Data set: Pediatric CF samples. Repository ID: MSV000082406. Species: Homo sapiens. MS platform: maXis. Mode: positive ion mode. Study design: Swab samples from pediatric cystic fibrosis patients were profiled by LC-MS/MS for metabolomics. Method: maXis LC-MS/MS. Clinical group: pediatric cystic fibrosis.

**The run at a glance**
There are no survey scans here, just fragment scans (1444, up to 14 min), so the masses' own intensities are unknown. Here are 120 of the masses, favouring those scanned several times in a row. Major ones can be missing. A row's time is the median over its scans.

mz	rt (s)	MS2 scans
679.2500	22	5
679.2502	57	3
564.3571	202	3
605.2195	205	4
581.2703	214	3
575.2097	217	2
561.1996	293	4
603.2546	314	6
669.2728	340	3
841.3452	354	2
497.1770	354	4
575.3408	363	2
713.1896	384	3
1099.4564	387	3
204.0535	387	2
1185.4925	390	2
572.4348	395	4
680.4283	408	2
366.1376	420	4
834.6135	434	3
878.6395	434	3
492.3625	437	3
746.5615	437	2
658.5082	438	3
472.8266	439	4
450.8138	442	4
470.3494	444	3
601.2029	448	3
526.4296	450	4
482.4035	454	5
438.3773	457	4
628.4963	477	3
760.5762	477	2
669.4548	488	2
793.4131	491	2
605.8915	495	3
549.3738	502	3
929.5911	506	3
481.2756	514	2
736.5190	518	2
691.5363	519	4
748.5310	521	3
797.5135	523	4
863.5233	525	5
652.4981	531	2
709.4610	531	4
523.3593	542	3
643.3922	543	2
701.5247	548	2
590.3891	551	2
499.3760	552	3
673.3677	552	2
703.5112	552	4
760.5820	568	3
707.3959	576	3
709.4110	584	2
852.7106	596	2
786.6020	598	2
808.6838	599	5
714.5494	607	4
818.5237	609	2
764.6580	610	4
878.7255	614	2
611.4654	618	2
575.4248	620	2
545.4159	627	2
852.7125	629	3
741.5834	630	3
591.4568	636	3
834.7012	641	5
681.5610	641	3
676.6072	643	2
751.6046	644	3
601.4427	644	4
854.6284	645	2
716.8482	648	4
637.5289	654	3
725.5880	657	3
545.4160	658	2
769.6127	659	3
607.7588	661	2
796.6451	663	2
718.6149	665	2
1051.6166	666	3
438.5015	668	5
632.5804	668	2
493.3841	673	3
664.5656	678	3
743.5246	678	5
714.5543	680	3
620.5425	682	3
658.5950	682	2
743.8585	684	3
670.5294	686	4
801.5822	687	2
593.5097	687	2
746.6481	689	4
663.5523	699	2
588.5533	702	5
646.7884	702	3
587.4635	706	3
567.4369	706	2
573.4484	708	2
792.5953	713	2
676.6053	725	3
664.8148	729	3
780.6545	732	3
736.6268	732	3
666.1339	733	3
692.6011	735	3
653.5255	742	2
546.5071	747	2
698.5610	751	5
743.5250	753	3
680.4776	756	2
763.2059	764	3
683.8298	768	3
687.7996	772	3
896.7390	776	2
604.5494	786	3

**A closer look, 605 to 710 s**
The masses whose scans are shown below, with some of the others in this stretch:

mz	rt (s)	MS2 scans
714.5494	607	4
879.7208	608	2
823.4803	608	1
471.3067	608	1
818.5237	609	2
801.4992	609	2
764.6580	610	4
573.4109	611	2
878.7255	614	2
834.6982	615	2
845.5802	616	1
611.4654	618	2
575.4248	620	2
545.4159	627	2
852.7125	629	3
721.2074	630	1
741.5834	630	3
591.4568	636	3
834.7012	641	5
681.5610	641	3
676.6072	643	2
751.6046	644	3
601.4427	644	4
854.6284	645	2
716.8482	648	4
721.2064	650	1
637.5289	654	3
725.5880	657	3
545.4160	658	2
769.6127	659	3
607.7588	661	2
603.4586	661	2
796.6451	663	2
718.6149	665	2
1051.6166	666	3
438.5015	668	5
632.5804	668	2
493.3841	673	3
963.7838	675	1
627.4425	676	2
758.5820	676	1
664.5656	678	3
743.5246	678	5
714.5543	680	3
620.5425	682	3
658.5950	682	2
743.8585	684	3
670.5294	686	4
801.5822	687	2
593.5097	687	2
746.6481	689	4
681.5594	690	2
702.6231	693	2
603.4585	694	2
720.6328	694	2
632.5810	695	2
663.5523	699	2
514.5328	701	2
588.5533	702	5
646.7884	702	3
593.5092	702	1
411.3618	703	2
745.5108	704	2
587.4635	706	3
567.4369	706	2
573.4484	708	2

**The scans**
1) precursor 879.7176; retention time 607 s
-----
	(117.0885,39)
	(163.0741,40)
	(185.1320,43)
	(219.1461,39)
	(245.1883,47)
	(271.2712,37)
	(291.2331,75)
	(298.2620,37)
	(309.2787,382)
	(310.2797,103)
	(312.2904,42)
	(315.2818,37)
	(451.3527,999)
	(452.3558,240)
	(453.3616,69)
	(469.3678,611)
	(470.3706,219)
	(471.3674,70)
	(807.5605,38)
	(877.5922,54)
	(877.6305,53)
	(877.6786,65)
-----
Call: Tentative composition C58H96NaO4+. A better scan would help confirm this. Confidence 0.87.
Fragment ions: m/z 163.0741 C10H11O2+; m/z 185.1320 C14H17+; m/z 245.1883 C17H25O+; m/z 309.2787 C20H37O2+; m/z 451.3527 C29H48NaO2+; m/z 469.3678 C31H49O3+

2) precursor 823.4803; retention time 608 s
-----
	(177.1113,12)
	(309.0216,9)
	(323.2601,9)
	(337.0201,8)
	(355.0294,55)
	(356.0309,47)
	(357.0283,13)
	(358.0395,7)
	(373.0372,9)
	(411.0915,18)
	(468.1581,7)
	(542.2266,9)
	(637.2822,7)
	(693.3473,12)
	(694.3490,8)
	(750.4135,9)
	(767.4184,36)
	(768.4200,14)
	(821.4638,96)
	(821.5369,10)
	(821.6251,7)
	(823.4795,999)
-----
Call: Tentative composition C42H72NaO14+. A better scan would help confirm this.

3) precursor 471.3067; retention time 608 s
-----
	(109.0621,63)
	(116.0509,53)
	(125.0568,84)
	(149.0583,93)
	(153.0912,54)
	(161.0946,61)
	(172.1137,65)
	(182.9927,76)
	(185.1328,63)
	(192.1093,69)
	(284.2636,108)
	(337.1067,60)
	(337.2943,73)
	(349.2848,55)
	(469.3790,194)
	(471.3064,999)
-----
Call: The ion is C27H44NaO5+. This ion alone may not settle the call.

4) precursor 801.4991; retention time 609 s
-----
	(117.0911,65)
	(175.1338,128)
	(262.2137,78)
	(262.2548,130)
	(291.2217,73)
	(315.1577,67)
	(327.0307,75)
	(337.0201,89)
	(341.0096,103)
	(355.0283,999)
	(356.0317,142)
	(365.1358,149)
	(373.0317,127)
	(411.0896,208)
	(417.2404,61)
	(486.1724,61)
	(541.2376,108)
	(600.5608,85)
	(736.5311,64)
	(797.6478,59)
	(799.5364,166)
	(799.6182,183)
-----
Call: Tentative composition C42H73O14+. A better scan would help confirm this. Confidence 0.83.
Fragment ions: m/z 117.0911 C6H13O2+; m/z 315.1577 C19H23O4+; m/z 355.0283 C14H11O11+; m/z 365.1358 C22H21O5+; m/z 411.0896 C18H19O11+; m/z 417.2404 C28H33O3+

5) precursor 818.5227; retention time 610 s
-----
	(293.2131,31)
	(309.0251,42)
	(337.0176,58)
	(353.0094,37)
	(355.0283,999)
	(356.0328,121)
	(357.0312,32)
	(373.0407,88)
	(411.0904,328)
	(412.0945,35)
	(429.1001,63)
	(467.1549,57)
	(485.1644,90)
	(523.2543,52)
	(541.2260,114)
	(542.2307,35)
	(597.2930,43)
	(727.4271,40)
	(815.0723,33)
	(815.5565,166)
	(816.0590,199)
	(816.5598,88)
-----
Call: Tentative composition C42H76NO14+. This ion alone may not settle the call. Confidence 0.80.
Fragment ions: m/z 337.0176 C14H9O10+; m/z 355.0283 C14H11O11+; m/z 373.0407 C14H13O12+; m/z 411.0904 C18H19O11+; m/z 429.1001 C18H21O12+

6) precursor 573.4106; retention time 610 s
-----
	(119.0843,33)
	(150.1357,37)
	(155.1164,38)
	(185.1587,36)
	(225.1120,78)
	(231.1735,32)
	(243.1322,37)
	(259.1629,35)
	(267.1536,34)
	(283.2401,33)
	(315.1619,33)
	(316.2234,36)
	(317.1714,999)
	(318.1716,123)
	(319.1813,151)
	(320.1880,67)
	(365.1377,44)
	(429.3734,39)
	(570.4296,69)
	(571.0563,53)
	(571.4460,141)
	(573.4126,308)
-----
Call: Tentative composition C33H58NaO6+. A better scan would help confirm this. Confidence 0.79.
Fragment ions: m/z 225.1120 C12H17O4+; m/z 317.1714 C17H26NaO4+; m/z 573.4126 C33H58NaO6+ precursor

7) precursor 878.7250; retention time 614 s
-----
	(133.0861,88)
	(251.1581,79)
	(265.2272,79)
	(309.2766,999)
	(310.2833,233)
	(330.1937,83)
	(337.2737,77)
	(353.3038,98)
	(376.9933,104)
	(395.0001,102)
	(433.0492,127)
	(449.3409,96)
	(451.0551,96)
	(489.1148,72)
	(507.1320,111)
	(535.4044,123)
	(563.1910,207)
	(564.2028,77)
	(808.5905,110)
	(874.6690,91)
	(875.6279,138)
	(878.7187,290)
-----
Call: Fragments with one fitting formula: 133.0861 C6H13O3+.

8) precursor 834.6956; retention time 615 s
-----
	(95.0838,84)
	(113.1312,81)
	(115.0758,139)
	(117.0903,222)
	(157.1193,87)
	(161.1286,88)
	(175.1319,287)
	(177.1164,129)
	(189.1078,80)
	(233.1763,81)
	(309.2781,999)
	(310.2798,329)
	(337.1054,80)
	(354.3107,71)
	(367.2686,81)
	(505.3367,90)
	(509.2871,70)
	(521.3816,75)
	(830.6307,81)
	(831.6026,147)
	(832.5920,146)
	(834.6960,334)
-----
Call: Fragments with one fitting formula: 115.0758 C6H11O2+.

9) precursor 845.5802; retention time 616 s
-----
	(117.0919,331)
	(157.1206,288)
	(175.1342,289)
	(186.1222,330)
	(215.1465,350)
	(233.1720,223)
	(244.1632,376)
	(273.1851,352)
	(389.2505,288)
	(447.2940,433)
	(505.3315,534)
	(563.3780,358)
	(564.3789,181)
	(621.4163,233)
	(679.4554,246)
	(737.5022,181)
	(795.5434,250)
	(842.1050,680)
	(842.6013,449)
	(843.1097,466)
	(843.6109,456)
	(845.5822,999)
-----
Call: Tentative composition C48H82N2O8P+. This ion alone may not settle the call.

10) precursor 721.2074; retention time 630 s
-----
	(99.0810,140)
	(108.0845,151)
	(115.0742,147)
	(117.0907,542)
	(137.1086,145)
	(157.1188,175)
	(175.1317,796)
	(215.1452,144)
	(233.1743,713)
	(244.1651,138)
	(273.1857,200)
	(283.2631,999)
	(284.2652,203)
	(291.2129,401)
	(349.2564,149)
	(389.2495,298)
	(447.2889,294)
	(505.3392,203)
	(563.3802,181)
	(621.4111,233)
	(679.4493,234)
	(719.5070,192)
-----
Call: Fragments with one fitting formula: 117.0907 C6H13O2+, 99.0810 C6H11O+.

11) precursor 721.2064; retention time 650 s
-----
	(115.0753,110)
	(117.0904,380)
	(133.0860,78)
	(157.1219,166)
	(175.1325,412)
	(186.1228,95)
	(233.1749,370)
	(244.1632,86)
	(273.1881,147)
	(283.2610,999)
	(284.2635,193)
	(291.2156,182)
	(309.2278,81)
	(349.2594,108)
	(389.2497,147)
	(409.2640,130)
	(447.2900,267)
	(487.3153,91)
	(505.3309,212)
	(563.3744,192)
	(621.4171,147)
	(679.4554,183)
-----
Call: Fragments with one fitting formula: 157.1219 C9H17O2+, 133.0860 C6H13O3+, 115.0753 C6H11O2+.

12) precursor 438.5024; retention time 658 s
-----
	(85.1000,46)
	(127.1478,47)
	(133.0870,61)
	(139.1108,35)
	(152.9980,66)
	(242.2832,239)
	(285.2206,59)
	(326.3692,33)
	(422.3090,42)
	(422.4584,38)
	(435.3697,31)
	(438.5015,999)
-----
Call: Tentatively Dimethyl-ditetradecylammonium, CCCCCCCCCCCCCC[N+](C)(C)CCCCCCCCCCCCCC or a related isomer (C30H64N, [M]+).

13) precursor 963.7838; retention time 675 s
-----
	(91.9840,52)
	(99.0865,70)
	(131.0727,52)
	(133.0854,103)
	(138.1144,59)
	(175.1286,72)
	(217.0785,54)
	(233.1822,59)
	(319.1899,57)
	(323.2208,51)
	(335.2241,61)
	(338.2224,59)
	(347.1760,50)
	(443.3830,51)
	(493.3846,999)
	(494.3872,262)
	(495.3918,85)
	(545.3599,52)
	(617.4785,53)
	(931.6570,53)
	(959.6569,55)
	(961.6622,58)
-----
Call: Tentative composition C56H108NaO10+. This ion alone may not settle the call. Confidence 0.64.
Fragment ions: m/z 319.1899 C19H27O4+; m/z 323.2208 C19H31O4+; m/z 443.3830 C28H52NaO2+; m/z 493.3846 C28H54NaO5+

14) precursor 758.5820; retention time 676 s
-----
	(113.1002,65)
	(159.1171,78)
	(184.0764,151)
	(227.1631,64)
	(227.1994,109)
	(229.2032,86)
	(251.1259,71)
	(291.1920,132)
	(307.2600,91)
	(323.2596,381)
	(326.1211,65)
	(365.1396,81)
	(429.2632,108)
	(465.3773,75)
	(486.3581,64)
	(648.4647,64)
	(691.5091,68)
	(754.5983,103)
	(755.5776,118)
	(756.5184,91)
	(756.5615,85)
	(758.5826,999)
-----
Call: Fragments with one fitting formula: 159.1171 C12H15+.

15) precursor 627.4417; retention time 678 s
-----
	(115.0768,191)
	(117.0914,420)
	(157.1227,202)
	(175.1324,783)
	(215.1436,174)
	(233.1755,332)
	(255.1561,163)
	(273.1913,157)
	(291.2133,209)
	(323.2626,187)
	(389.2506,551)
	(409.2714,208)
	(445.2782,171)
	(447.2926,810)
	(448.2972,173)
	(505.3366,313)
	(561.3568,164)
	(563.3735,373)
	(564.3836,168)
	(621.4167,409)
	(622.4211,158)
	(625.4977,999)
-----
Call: Fragments with one fitting formula: 157.1227 C9H17O2+, 117.0914 C6H13O2+.

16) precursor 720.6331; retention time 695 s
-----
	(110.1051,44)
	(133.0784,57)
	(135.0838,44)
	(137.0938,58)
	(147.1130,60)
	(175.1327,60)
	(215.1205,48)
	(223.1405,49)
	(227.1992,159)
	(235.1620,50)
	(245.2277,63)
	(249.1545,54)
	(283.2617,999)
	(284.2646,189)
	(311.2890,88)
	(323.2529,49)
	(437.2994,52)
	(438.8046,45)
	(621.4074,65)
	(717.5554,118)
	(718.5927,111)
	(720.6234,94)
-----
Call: Tentatively CCCCCCCCCCCCCCCC(=O)OCCOCCOCCOCCOCCOCCOCCCCCCCCCCCCC or a related isomer (C41H82O8, [M+NH4]+). A better scan would help confirm this. Confidence 0.59.
Fragment ions: m/z 175.1327 C9H19O3+; m/z 227.1992 C14H27O2+; m/z 283.2617 C18H35O2+

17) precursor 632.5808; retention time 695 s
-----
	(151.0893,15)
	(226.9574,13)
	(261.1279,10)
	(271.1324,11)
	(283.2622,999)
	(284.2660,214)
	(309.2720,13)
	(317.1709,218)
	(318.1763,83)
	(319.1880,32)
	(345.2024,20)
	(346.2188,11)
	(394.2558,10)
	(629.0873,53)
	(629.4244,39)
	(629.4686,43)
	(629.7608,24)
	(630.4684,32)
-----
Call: Ion C37H78NO6+, likely [M+NH4]+ of C37H74O6; structure open. Confidence 0.97. Class: Fatty Acyls.
Candidates for C37H74O6 [M+NH4]+, with the chance of each: CCCCCCCCCCCCCCCC(=O)OCCOCCOCCOCCOCCCCCCCCCCCCC, p=0.50; none of these, p=0.50
Fragment ions: m/z 283.2622 C18H35O2+

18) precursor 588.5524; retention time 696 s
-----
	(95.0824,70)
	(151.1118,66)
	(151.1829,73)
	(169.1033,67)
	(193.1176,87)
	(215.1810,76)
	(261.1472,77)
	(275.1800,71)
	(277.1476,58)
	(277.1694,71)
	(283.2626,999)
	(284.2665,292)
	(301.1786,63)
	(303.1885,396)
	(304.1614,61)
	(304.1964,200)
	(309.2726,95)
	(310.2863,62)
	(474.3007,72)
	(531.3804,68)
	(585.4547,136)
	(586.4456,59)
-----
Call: Tentative composition C35H74NO5+. A better scan would help confirm this.

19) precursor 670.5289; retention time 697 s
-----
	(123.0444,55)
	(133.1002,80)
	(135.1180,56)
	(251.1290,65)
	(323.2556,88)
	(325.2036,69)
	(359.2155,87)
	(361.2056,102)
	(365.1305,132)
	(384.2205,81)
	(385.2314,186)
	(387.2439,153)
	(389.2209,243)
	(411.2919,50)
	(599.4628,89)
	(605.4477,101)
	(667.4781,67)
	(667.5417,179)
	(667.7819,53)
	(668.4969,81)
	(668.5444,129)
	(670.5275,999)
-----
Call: Fragments with one fitting formula: 133.1002 C10H13+, 123.0444 C7H7O2+.

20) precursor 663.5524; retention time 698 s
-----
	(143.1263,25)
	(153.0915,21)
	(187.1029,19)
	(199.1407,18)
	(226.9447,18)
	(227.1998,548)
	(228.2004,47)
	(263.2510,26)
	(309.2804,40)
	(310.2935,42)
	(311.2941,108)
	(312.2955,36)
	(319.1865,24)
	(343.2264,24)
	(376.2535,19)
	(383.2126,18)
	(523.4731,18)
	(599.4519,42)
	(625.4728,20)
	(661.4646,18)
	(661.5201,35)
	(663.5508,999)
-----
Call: Tentative composition C41H75O6+. Confidence 0.74.
Fragment ions: m/z 227.1998 C14H27O2+; m/z 311.2941 C20H39O2+; m/z 343.2264 C22H31O3+; m/z 663.5508 C41H75O6+ precursor

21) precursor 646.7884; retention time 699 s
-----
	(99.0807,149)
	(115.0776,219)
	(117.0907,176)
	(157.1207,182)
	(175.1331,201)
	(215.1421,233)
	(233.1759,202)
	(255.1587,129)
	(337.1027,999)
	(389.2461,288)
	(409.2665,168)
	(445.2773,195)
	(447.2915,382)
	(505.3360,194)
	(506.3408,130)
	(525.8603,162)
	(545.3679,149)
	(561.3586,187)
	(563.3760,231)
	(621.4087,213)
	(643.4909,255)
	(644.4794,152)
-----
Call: Fragments with one fitting formula: 117.0907 C6H13O2+, 99.0807 C6H11O+.

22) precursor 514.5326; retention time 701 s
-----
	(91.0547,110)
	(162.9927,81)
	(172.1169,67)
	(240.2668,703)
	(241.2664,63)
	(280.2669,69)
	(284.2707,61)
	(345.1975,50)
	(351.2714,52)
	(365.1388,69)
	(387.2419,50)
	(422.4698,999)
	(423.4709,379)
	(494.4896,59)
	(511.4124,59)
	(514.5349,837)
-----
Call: Tentative composition C36H68N+. A better scan would help confirm this. Confidence 0.79.
Candidates for C36H68N [M]+, with the chance of each: benzyl-methyl-di(tetradecyl)azanium, CCCCCCCCCCCCCC[N+](C)(CCCCCCCCCCCCCC)Cc1ccccc1, p=0.25; none of these, p=0.75
Fragment ions: m/z 91.0547 C7H7+; m/z 240.2668 C16H34N+; m/z 422.4698 C29H60N+; m/z 514.5349 C36H68N+ precursor

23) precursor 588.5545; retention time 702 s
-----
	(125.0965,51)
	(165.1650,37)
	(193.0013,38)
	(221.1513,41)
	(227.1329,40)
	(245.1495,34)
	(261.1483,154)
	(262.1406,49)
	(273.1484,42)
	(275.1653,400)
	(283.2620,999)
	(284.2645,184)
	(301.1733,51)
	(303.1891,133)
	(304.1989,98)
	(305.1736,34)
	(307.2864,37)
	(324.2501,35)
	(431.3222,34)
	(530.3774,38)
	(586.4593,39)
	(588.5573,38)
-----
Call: Ion C35H74NO5+, likely [M+NH4]+ of C35H70O5; structure open. Confidence 0.82.
Candidates for C35H70O5 [M+NH4]+, with the chance of each: 2-[2-(2-tridecoxyethoxy)ethoxy]ethyl hexadecanoate, CCCCCCCCCCCCCCCC(=O)OCCOCCOCCOCCCCCCCCCCCCC, p=0.52; none of these, p=0.48
Fragment ions: m/z 125.0965 C8H13O+; m/z 283.2620 C18H35O2+; m/z 588.5573 C35H74NO5+ precursor

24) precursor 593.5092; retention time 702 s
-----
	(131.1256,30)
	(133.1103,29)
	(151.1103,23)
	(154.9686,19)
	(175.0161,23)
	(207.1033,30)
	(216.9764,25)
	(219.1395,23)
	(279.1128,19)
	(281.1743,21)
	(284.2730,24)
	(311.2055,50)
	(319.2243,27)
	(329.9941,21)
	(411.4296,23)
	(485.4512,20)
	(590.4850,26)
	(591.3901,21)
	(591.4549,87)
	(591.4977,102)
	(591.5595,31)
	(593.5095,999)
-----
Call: Elutes with scan 23, and the two masses fit one molecule, C35H70O5, as [M+NH4]+ there and [M+Na]+ here. So this ion is probably C35H70NaO5+.

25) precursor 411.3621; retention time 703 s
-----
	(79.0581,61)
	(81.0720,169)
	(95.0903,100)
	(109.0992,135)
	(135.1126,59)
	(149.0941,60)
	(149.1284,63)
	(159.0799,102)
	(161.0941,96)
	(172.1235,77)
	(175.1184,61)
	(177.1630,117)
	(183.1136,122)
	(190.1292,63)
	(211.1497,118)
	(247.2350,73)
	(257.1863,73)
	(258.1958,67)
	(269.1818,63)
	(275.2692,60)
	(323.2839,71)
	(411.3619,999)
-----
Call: The ion is C29H47O+. A better scan would help confirm this.

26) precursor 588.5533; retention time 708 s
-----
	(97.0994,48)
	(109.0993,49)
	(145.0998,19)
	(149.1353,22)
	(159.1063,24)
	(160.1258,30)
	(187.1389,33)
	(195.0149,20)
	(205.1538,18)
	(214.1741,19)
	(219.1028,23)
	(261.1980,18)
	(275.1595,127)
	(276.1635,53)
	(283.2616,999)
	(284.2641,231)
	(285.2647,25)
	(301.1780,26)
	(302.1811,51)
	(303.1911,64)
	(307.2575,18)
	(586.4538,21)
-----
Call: Ion C35H74NO5+, likely [M+NH4]+ of C35H70O5; structure open. Confidence 0.86.
Candidates for C35H70O5 [M+NH4]+, with the chance of each: 2-[2-(2-tridecoxyethoxy)ethoxy]ethyl hexadecanoate, CCCCCCCCCCCCCCCC(=O)OCCOCCOCCOCCCCCCCCCCCCC, p=0.52; none of these, p=0.48
Fragment ions: m/z 283.2616 C18H35O2+

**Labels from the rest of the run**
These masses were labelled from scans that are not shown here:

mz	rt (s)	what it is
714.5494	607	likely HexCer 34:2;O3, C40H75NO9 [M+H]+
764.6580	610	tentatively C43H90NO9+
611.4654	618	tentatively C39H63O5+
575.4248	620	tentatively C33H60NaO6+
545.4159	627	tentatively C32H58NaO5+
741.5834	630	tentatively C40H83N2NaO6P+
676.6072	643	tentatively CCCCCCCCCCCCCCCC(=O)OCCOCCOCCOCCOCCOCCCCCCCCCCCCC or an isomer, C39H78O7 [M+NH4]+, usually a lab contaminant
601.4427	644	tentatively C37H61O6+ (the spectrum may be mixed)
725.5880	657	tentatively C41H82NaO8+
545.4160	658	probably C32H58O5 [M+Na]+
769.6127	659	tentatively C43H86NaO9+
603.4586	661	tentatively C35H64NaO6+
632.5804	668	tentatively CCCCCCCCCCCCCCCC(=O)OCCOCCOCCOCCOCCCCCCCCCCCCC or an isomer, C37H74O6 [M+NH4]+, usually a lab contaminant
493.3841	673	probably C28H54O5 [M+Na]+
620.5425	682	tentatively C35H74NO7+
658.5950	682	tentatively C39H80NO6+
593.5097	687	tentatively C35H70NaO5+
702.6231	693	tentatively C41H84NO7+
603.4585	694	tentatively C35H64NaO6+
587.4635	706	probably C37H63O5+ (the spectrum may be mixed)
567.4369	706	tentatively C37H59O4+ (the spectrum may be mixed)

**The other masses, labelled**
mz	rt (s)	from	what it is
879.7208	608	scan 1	tentatively C58H96NaO4+
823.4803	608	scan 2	tentatively C42H72NaO14+
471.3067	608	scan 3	probably C27H44NaO5+
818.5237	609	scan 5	tentatively C42H76NO14+
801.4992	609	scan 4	tentatively C42H73O14+
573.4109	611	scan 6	tentatively C33H58NaO6+
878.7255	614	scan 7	unlabelled
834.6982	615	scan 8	unlabelled
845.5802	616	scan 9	tentatively C48H82N2O8P+
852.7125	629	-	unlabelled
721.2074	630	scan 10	unlabelled
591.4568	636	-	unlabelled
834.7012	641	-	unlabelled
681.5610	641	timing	probably [M+Na]+ of the molecule that gives 676.6072 (C39H78O7), usually a lab contaminant
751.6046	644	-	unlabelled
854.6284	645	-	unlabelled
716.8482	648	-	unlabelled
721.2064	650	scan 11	unlabelled
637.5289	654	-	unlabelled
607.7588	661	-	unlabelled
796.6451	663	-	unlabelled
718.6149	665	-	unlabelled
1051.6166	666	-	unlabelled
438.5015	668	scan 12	tentatively Dimethyl-ditetradecylammonium or an isomer, C30H64N [M]+, usually a lab contaminant
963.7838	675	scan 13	tentatively C56H108NaO10+
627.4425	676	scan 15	unlabelled
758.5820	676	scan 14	unlabelled
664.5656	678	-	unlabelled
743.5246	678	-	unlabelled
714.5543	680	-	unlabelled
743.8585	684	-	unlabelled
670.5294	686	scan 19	unlabelled
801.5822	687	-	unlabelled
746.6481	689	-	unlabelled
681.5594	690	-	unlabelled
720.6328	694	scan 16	tentatively CCCCCCCCCCCCCCCC(=O)OCCOCCOCCOCCOCCOCCOCCCCCCCCCCCCC or an isomer, C41H82O8 [M+NH4]+, usually a lab contaminant
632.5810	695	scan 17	probably C37H74O6 [M+NH4]+
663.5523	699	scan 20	tentatively C41H75O6+
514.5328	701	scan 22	tentatively C36H68N+
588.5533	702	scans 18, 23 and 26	probably C35H70O5 [M+NH4]+
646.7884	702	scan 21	unlabelled
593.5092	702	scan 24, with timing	probably [M+Na]+ of the molecule that gives 588.5533 (C35H70O5)
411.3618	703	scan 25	probably C29H47O+
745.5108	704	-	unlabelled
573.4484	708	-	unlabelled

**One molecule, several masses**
- At 643 s, 2 masses probably come from one molecule, tentatively CCCCCCCCCCCCCCCC(=O)OCCOCCOCCOCCOCCOCCCCCCCCCCCCC or an isomer (C39H78O7), usually a lab contaminant: 676.6072 [M+NH4]+ and 681.5610 [M+Na]+.
- At 702 s, 2 masses probably come from one molecule, C35H70O5: 588.5533 [M+NH4]+ and 593.5092 [M+Na]+.